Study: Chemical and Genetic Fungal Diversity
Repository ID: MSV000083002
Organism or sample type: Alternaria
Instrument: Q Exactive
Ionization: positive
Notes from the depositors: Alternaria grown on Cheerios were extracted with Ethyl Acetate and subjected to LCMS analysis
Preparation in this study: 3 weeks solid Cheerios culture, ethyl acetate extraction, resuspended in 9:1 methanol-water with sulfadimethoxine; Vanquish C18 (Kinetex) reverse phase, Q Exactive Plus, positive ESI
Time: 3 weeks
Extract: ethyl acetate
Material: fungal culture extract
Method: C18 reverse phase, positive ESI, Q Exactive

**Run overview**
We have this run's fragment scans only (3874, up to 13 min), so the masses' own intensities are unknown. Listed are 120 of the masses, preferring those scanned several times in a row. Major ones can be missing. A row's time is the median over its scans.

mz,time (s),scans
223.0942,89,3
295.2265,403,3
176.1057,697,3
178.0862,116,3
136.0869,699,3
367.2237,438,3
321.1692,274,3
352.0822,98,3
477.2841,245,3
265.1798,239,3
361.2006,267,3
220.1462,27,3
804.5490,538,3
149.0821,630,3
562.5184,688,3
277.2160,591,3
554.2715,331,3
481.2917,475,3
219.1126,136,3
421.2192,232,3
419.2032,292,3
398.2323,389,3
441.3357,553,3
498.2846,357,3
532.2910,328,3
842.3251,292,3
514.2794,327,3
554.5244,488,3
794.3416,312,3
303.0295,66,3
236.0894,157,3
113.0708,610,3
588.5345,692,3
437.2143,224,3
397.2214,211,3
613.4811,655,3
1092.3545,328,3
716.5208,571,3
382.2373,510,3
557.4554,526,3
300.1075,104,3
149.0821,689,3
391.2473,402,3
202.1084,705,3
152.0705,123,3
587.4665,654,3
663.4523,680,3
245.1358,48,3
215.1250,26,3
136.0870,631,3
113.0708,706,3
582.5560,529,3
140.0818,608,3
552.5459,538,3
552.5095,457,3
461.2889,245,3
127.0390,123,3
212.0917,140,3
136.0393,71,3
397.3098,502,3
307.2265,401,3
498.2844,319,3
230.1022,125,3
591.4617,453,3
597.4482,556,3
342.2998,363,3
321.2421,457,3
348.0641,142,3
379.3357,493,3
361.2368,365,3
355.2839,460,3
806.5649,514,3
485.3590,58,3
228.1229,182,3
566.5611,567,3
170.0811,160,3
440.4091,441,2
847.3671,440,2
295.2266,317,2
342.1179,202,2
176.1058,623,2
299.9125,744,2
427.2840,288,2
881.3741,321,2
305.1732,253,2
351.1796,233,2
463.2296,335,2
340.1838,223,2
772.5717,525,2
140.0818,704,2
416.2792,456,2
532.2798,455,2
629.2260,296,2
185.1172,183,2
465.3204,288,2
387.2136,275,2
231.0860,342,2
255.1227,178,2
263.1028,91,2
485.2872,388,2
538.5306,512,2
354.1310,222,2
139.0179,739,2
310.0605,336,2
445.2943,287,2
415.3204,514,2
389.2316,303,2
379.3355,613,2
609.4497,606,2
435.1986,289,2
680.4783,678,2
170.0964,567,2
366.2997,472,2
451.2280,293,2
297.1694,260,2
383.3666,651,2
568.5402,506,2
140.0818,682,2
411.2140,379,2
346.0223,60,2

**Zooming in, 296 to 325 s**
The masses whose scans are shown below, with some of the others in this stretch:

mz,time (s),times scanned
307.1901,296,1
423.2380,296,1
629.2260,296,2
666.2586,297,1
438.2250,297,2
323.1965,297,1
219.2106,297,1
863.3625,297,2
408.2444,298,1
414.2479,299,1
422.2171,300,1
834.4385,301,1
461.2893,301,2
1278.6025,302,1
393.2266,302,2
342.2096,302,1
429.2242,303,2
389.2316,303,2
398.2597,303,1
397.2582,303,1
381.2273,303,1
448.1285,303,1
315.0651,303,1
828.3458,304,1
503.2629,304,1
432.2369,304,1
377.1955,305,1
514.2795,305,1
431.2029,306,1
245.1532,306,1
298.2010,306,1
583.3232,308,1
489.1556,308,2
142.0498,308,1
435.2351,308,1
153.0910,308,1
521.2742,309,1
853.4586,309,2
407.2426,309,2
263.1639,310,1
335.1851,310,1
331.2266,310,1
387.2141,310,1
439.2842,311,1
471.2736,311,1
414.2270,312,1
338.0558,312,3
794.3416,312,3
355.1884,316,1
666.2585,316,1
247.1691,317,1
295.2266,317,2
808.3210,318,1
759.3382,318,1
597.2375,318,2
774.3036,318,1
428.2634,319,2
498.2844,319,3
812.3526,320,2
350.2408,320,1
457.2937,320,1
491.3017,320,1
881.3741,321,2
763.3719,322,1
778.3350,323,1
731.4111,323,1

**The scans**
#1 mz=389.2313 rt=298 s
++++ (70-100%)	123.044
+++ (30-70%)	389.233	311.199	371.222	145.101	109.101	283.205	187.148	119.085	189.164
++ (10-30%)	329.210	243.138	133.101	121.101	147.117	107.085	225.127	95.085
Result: Composition C23H33O5+; not identified further. Estimated probability 1.00. Class: Prenol lipids.
Peak assignments:
- m/z 95.085 C7H11+
- m/z 107.085 C8H11+
- m/z 109.101 C8H13+
- m/z 119.085 C9H11+
- m/z 123.044 C7H7O2+
- m/z 145.101 C11H13+
- m/z 147.117 C11H15+
- m/z 187.148 C14H19+
- m/z 189.164 C14H21+
- m/z 225.127 C16H17O+
- m/z 243.138 C16H19O2+
- m/z 283.205 C20H27O+
- m/z 311.199 C21H27O2+ (loss of C2H6O3)
- m/z 329.210 C21H29O3+ (loss of C2H4O2)
- m/z 371.222 C23H31O4+ (loss of H2O)
- m/z 389.233 C23H33O5+ precursor

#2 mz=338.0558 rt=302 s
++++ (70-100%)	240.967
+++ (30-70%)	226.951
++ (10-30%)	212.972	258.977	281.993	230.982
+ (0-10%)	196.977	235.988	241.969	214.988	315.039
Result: Likely inorganic or metal-containing ion. Estimated probability 0.80.

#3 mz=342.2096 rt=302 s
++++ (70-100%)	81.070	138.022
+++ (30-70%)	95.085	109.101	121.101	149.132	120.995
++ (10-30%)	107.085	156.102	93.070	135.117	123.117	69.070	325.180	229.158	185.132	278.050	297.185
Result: Tentative composition C18H32NO3S+. Estimated probability 0.80.
Peak assignments:
- m/z 69.070 C5H9+
- m/z 81.070 C6H9+
- m/z 93.070 C7H9+
- m/z 95.085 C7H11+
- m/z 107.085 C8H11+
- m/z 109.101 C8H13+
- m/z 120.995 C3H5O3S+
- m/z 123.117 C9H15+
- m/z 135.117 C10H15+
- m/z 138.022 C3H8NO3S+
- m/z 149.132 C11H17+
- m/z 156.102 C8H14NO2+
- m/z 185.132 C14H17+
- m/z 229.158 C16H21O+

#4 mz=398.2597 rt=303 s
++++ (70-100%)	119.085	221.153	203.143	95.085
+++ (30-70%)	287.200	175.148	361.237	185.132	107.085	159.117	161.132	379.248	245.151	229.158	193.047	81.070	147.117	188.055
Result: Low-mass fragments fit 161.132 C12H17+, 159.117 C12H15+, 147.117 C11H15+, 119.085 C9H11+, 107.085 C8H11+, 95.085 C7H11+, 81.070 C6H9+.

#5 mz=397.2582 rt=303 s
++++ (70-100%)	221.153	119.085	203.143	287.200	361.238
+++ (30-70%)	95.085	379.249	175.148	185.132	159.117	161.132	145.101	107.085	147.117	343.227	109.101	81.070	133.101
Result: Composition C22H37O6+; not identified further. Estimated probability 0.95.
Peak assignments:
- m/z 81.070 C6H9+
- m/z 95.085 C7H11+
- m/z 107.085 C8H11+
- m/z 109.101 C8H13+
- m/z 119.085 C9H11+
- m/z 145.101 C11H13+
- m/z 147.117 C11H15+
- m/z 159.117 C12H15+
- m/z 161.132 C12H17+
- m/z 175.148 C13H19+
- m/z 185.132 C14H17+
- m/z 203.143 C14H19O+
- m/z 221.153 C14H21O2+
- m/z 287.200 C19H27O2+
- m/z 343.227 C22H31O3+ (loss of 3 H2O)
- m/z 361.238 C22H33O4+ (loss of 2 H2O)
- m/z 379.249 C22H35O5+ (loss of H2O)

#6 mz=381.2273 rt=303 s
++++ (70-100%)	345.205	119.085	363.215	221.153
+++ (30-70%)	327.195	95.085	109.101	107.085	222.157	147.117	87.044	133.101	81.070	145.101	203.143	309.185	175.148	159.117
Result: C21H33O6+; most likely C21H32O6 as [M+H]+. No structure assigned. Estimated probability 0.79.
Peak assignments:
- m/z 81.070 C6H9+
- m/z 87.044 C4H7O2+
- m/z 95.085 C7H11+
- m/z 107.085 C8H11+
- m/z 109.101 C8H13+
- m/z 119.085 C9H11+
- m/z 145.101 C11H13+
- m/z 147.117 C11H15+
- m/z 159.117 C12H15+
- m/z 175.148 C13H19+
- m/z 203.143 C14H19O+
- m/z 221.153 C14H21O2+
- m/z 309.185 C21H25O2+
- m/z 327.195 C21H27O3+ (loss of 3 H2O)
- m/z 345.205 C21H29O4+ (loss of 2 H2O)

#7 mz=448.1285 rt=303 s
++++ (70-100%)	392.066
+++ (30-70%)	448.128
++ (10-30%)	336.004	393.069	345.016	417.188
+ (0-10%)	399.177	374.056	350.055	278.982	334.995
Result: Likely metal adduct ion. Estimated probability 0.50.

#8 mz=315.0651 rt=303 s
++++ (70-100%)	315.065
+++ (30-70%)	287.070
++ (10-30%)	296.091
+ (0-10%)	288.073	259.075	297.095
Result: Tentative composition C20H11O4+. This ion alone may not settle the call. Estimated probability 0.72.
Peak assignments:
- m/z 259.075 C18H11O2+ (loss of C2O2)
- m/z 287.070 C19H11O3+ (loss of CO)
- m/z 315.065 C20H11O4+ precursor

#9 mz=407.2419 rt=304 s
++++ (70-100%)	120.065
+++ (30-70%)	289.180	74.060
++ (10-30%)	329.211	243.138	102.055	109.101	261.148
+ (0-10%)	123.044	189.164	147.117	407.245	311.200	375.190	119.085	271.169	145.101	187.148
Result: C23H35O6+; most likely C23H34O6 as [M+H]+. No structure assigned. Some main peaks are unassigned, so the spectrum may be mixed.

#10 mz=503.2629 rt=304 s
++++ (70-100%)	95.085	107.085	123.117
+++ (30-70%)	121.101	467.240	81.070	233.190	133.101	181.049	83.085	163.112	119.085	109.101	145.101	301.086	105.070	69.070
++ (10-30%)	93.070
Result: Tentative composition C28H39O8+. Estimated probability 0.81.
Peak assignments:
- m/z 69.070 C5H9+
- m/z 81.070 C6H9+
- m/z 83.085 C6H11+
- m/z 93.070 C7H9+
- m/z 95.085 C7H11+
- m/z 105.070 C8H9+
- m/z 107.085 C8H11+
- m/z 109.101 C8H13+
- m/z 119.085 C9H11+
- m/z 123.117 C9H15+
- m/z 145.101 C11H13+
- m/z 163.112 C11H15O+
- m/z 181.049 C9H9O4+
- m/z 233.190 C16H25O+

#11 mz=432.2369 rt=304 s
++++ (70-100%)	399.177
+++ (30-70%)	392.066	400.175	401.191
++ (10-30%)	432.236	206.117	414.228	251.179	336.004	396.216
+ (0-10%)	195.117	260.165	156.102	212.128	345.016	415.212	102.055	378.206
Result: Composition C24H34NO6+; not identified further. This scan alone may not settle the call. Some main peaks are unassigned, so the spectrum may be mixed.

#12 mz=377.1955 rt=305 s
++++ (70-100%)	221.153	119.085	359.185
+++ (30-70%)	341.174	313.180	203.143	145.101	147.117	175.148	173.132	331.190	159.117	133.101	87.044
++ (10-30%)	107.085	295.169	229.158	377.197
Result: C21H29O6+; most likely C21H28O6 as [M+H]+. No structure assigned. Estimated probability 0.75.
Peak assignments:
- m/z 87.044 C4H7O2+
- m/z 107.085 C8H11+
- m/z 119.085 C9H11+
- m/z 145.101 C11H13+
- m/z 147.117 C11H15+
- m/z 159.117 C12H15+
- m/z 173.132 C13H17+
- m/z 175.148 C13H19+
- m/z 203.143 C14H19O+
- m/z 221.153 C14H21O2+
- m/z 229.158 C16H21O+
- m/z 295.169 C20H23O2+
- m/z 313.180 C20H25O3+ (loss of CH2O2 + H2O)
- m/z 331.190 C20H27O4+ (loss of CH2O2)
- m/z 341.174 C21H25O4+ (loss of 2 H2O)
- m/z 359.185 C21H27O5+ (loss of H2O)
- m/z 377.197 C21H29O6+ precursor

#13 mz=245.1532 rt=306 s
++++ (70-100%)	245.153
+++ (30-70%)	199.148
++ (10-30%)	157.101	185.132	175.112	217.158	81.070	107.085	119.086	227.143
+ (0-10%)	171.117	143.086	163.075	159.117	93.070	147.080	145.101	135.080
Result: Composition C16H21O2+; not identified further. Estimated probability 1.00.
Peak assignments:
- m/z 81.070 C6H9+
- m/z 93.070 C7H9+
- m/z 107.085 C8H11+
- m/z 119.086 C9H11+
- m/z 135.080 C9H11O+
- m/z 143.086 C11H11+
- m/z 145.101 C11H13+
- m/z 147.080 C10H11O+ (loss of C6H10O)
- m/z 157.101 C12H13+ (loss of C4H8O2)
- m/z 159.117 C12H15+ (loss of C4H6O2)
- m/z 163.075 C10H11O2+ (loss of C6H10)
- m/z 171.117 C13H15+ (loss of C3H6O2)
- m/z 175.112 C12H15O+ (loss of C4H6O)
- m/z 185.132 C14H17+ (loss of C2H4O2)
- m/z 199.148 C15H19+ (loss of CH2O2)
- m/z 217.158 C15H21O+ (loss of CO)
- m/z 227.143 C16H19O+ (loss of H2O)
- m/z 245.153 C16H21O2+ precursor

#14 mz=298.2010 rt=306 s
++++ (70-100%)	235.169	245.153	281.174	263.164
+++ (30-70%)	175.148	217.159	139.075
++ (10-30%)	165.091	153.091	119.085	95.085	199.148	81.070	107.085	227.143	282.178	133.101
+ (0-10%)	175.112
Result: Level 3: related to the [M+NH4]+ ion of Ambrosic acid, C=C(C(=O)O)C1CC2(C)C(=O)CCC23OC1CC3C, with +CH4 (+16.0313 Da). So [M+NH4]+ of C16H24O4. The link is tentative.
Peak assignments:
- m/z 81.070 C6H9+
- m/z 107.085 C8H11+
- m/z 119.085 C9H11+
- m/z 175.148 C13H19+
- m/z 199.148 C15H19+
- m/z 217.159 C15H21O+
- m/z 227.143 C16H19O+
- m/z 235.169 C15H23O2+ (loss of CH5NO2)
- m/z 245.153 C16H21O2+ (loss of 2 H2O + NH3)
- m/z 263.164 C16H23O3+ (loss of H2O + NH3)
- m/z 281.174 C16H25O4+ (loss of NH3)

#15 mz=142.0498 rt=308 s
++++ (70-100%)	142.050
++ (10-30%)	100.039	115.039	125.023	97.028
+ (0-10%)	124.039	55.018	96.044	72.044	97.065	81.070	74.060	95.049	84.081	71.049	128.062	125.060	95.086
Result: Composition C6H8NO3+; not identified further. Estimated probability 0.99.
Peak assignments:
- m/z 55.018 C3H3O+ (loss of C3H5NO2)
- m/z 71.049 C4H7O+ (loss of C2HNO2)
- m/z 72.044 C3H6NO+ (loss of C3H2O2)
- m/z 96.044 C5H6NO+ (loss of CH2O2)
- m/z 97.028 C5H5O2+ (loss of CH3NO)
- m/z 100.039 C4H6NO2+ (loss of C2H2O)
- m/z 115.039 C5H7O3+ (loss of HCN)
- m/z 124.039 C6H6NO2+ (loss of H2O)
- m/z 125.023 C6H5O3+ (loss of NH3)
- m/z 142.050 C6H8NO3+ precursor

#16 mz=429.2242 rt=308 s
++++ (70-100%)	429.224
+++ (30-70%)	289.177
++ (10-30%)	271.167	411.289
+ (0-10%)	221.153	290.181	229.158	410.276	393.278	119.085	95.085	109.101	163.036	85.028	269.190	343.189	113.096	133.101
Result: C23H34NaO6+; most likely C23H34O6 as [M+Na]+. No structure assigned. Estimated probability 0.91.
Peak assignments:
- m/z 85.028 C4H5O2+
- m/z 95.085 C7H11+
- m/z 109.101 C8H13+
- m/z 113.096 C7H13O+
- m/z 119.085 C9H11+
- m/z 163.036 C7H8NaO3+
- m/z 221.153 C14H21O2+
- m/z 269.190 C19H25O+
- m/z 271.167 C16H24NaO2+
- m/z 289.177 C16H26NaO3+
- m/z 343.189 C21H27O4+
- m/z 429.224 C23H34NaO6+ precursor

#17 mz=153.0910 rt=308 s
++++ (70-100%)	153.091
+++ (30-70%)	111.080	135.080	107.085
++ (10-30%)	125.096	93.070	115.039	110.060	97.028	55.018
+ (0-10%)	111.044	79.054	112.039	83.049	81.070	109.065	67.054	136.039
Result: Composition C9H13O2+; not identified further. Estimated probability 1.00.
Peak assignments:
- m/z 55.018 C3H3O+ (loss of C6H10O)
- m/z 67.054 C5H7+ (loss of C4H6O2)
- m/z 79.054 C6H7+ (loss of C3H6O2)
- m/z 81.070 C6H9+ (loss of C3H4O2)
- m/z 83.049 C5H7O+ (loss of C4H6O)
- m/z 93.070 C7H9+ (loss of C2H4O2)
- m/z 97.028 C5H5O2+ (loss of C4H8)
- m/z 107.085 C8H11+ (loss of CH2O2)
- m/z 109.065 C7H9O+ (loss of C2H4O)
- m/z 111.044 C6H7O2+ (loss of C3H6)
- m/z 111.080 C7H11O+ (loss of C2H2O)
- m/z 125.096 C8H13O+ (loss of CO)
- m/z 135.080 C9H11O+ (loss of H2O)
- m/z 153.091 C9H13O2+ precursor

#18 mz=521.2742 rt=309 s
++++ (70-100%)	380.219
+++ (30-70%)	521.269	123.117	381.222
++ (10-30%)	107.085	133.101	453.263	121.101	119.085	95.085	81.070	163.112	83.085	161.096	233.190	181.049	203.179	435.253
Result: Tentative composition C28H41O9+. Estimated probability 0.81.
Peak assignments:
- m/z 81.070 C6H9+
- m/z 83.085 C6H11+
- m/z 95.085 C7H11+
- m/z 107.085 C8H11+
- m/z 119.085 C9H11+
- m/z 123.117 C9H15+
- m/z 161.096 C11H13O+
- m/z 163.112 C11H15O+
- m/z 181.049 C9H9O4+
- m/z 203.179 C15H23+
- m/z 233.190 C16H25O+
- m/z 380.219 C21H32O6+•
- m/z 521.269 C28H41O9+ precursor

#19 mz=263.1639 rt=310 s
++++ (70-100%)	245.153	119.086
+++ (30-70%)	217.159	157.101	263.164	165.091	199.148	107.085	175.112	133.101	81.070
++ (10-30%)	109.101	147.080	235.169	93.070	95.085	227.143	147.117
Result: Elutes with scan 14, and the two masses fit one molecule, C16H24O4, as [M+NH4]+ there and [M+H-H2O]+ here. That would make the ion C16H23O3+.
Peak assignments:
- m/z 81.070 C6H9+
- m/z 93.070 C7H9+
- m/z 95.085 C7H11+
- m/z 107.085 C8H11+
- m/z 109.101 C8H13+
- m/z 119.086 C9H11+
- m/z 147.080 C10H11O+
- m/z 147.117 C11H15+
- m/z 157.101 C12H13+
- m/z 165.091 C10H13O2+ (loss of C6H10O)
- m/z 175.112 C12H15O+ (loss of C4H8O2)
- m/z 199.148 C15H19+ (loss of CH2O2 + H2O)
- m/z 217.159 C15H21O+ (loss of CH2O2)
- m/z 227.143 C16H19O+ (loss of 2 H2O)
- m/z 235.169 C15H23O2+ (loss of CO)
- m/z 245.153 C16H21O2+ (loss of H2O)
- m/z 263.164 C16H23O3+ precursor

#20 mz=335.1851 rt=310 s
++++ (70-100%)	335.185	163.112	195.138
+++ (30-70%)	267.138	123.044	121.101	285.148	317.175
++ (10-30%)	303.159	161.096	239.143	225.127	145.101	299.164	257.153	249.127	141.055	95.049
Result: Composition C19H27O5+; not identified further. Estimated probability 1.00.
Peak assignments:
- m/z 95.049 C6H7O+
- m/z 123.044 C7H7O2+
- m/z 141.055 C7H9O3+
- m/z 145.101 C11H13+
- m/z 161.096 C11H13O+
- m/z 163.112 C11H15O+
- m/z 195.138 C12H19O2+
- m/z 225.127 C16H17O+
- m/z 239.143 C17H19O+
- m/z 249.127 C18H17O+
- m/z 257.153 C17H21O2+ (loss of C2H6O3)
- m/z 267.138 C18H19O2+
- m/z 285.148 C18H21O3+
- m/z 299.164 C19H23O3+ (loss of 2 H2O)
- m/z 303.159 C18H23O4+ (loss of CH4O)
- m/z 317.175 C19H25O4+ (loss of H2O)
- m/z 335.185 C19H27O5+ precursor

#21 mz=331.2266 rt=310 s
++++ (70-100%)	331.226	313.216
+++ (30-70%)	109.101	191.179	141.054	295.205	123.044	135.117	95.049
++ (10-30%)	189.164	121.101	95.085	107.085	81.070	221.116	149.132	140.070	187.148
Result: Composition C21H31O3+; not identified further. Estimated probability 1.00. Class: Prenol lipids.
Peak assignments:
- m/z 81.070 C6H9+
- m/z 95.049 C6H7O+
- m/z 95.085 C7H11+
- m/z 107.085 C8H11+
- m/z 109.101 C8H13+
- m/z 123.044 C7H7O2+
- m/z 135.117 C10H15+
- m/z 141.054 C7H9O3+
- m/z 149.132 C11H17+
- m/z 187.148 C14H19+
- m/z 189.164 C14H21+
- m/z 191.179 C14H23+
- m/z 221.116 C13H17O3+
- m/z 295.205 C21H27O+ (loss of 2 H2O)
- m/z 313.216 C21H29O2+ (loss of H2O)
- m/z 331.226 C21H31O3+ precursor

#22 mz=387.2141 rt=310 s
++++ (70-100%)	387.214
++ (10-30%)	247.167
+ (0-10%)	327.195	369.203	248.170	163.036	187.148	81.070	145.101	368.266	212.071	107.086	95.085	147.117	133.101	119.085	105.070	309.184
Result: C21H32NaO5+; most likely C21H32O5 as [M+Na]+. No structure assigned. Estimated probability 0.93.
Peak assignments:
- m/z 81.070 C6H9+
- m/z 95.085 C7H11+
- m/z 105.070 C8H9+
- m/z 107.086 C8H11+
- m/z 119.085 C9H11+
- m/z 145.101 C11H13+
- m/z 147.117 C11H15+
- m/z 163.036 C7H8NaO3+
- m/z 187.148 C14H19+
- m/z 247.167 C14H24NaO2+
- m/z 309.184 C21H25O2+
- m/z 327.195 C21H27O3+
- m/z 369.203 C21H30NaO4+ (loss of H2O)
- m/z 387.214 C21H32NaO5+ precursor

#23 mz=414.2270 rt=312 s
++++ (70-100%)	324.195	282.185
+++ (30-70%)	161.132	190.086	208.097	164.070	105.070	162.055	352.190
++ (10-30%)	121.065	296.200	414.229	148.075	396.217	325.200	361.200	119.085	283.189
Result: C24H32NO5+; most likely C24H31NO5 as [M+H]+. No structure assigned. Estimated probability 0.77.
Peak assignments:
- m/z 105.070 C8H9+
- m/z 119.085 C9H11+
- m/z 121.065 C8H9O+
- m/z 148.075 C9H10NO+
- m/z 161.132 C12H17+
- m/z 162.055 C9H8NO2+
- m/z 164.070 C9H10NO2+
- m/z 190.086 C11H12NO2+
- m/z 208.097 C11H14NO3+
- m/z 282.185 C19H24NO+
- m/z 296.200 C20H26NO+
- m/z 324.195 C21H26NO2+ (loss of C3H6O3)
- m/z 352.190 C22H26NO3+ (loss of C2H6O2)
- m/z 361.200 C21H29O5+ (loss of C3H3N)
- m/z 396.217 C24H30NO4+ (loss of H2O)
- m/z 414.229 C24H32NO5+ precursor

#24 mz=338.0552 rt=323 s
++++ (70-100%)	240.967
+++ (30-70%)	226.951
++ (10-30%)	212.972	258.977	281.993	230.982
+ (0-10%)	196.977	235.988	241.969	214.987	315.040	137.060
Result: Likely inorganic or metal-containing ion. Estimated probability 0.80.

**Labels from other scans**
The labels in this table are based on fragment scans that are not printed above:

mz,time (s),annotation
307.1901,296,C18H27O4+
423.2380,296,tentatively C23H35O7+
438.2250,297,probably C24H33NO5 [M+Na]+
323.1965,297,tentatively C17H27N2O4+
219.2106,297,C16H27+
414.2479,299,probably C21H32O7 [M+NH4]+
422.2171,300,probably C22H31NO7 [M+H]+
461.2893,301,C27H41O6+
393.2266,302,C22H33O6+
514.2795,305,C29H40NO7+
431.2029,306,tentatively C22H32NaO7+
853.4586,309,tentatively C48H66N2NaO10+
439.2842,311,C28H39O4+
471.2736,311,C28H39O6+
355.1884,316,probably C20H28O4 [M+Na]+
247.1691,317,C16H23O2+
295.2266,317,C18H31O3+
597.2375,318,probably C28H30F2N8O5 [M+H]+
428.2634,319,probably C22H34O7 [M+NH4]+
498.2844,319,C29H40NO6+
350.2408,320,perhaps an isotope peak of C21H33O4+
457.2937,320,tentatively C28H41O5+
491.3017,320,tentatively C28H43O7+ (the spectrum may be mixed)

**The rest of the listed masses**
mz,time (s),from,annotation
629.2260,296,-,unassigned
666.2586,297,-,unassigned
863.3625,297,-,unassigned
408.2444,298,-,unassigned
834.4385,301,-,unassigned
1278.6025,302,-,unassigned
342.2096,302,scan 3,tentatively C18H32NO3S+
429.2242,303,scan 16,probably C23H34O6 [M+Na]+
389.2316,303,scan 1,C23H33O5+
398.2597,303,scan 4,unassigned
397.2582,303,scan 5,C22H37O6+
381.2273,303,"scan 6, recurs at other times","probably C21H32O6 [M+H]+ (perhaps background, or a peak's tail)"
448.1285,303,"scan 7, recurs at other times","probably a metal adduct ion (perhaps background, or a peak's tail)"
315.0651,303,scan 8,tentatively C20H11O4+
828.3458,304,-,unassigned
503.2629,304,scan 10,tentatively C28H39O8+
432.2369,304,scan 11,probably C24H34NO6+ (the spectrum may be mixed)
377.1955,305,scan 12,probably C21H28O6 [M+H]+
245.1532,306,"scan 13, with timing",probably [M+H-2H2O]+ of the molecule that gives 298.2010 (C16H24O4)
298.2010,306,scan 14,probably C16H24O4 [M+NH4]+
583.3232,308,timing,probably [2M+Na]+ of the molecule that gives 298.2010 (C16H24O4)
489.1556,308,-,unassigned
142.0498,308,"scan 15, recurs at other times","C6H8NO3+ (perhaps background, or a peak's tail)"
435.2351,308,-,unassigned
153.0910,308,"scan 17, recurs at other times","C9H13O2+ (perhaps background, or a peak's tail)"
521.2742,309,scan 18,tentatively C28H41O9+
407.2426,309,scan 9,probably C23H34O6 [M+H]+ (the spectrum may be mixed)
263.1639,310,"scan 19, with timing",probably [M+H-H2O]+ of the molecule that gives 298.2010 (C16H24O4)
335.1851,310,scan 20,C19H27O5+
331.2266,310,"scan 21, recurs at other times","C21H31O3+ (perhaps background, or a peak's tail)"
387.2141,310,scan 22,probably C21H32O5 [M+Na]+
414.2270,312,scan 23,probably C24H31NO5 [M+H]+
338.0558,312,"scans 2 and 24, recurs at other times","probably an inorganic or metal-containing ion (perhaps background, or a peak's tail)"
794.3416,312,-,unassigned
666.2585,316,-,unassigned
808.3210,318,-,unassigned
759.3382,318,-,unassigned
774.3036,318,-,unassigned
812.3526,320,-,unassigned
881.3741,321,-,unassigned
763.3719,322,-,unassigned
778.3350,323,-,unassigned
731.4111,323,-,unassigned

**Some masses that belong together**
- At 306 s, 4 masses probably come from one molecule, C16H24O4: 298.2010 [M+NH4]+, 263.1639 [M+H-H2O]+, 245.1532 [M+H-2H2O]+ and 583.3232 [2M+Na]+.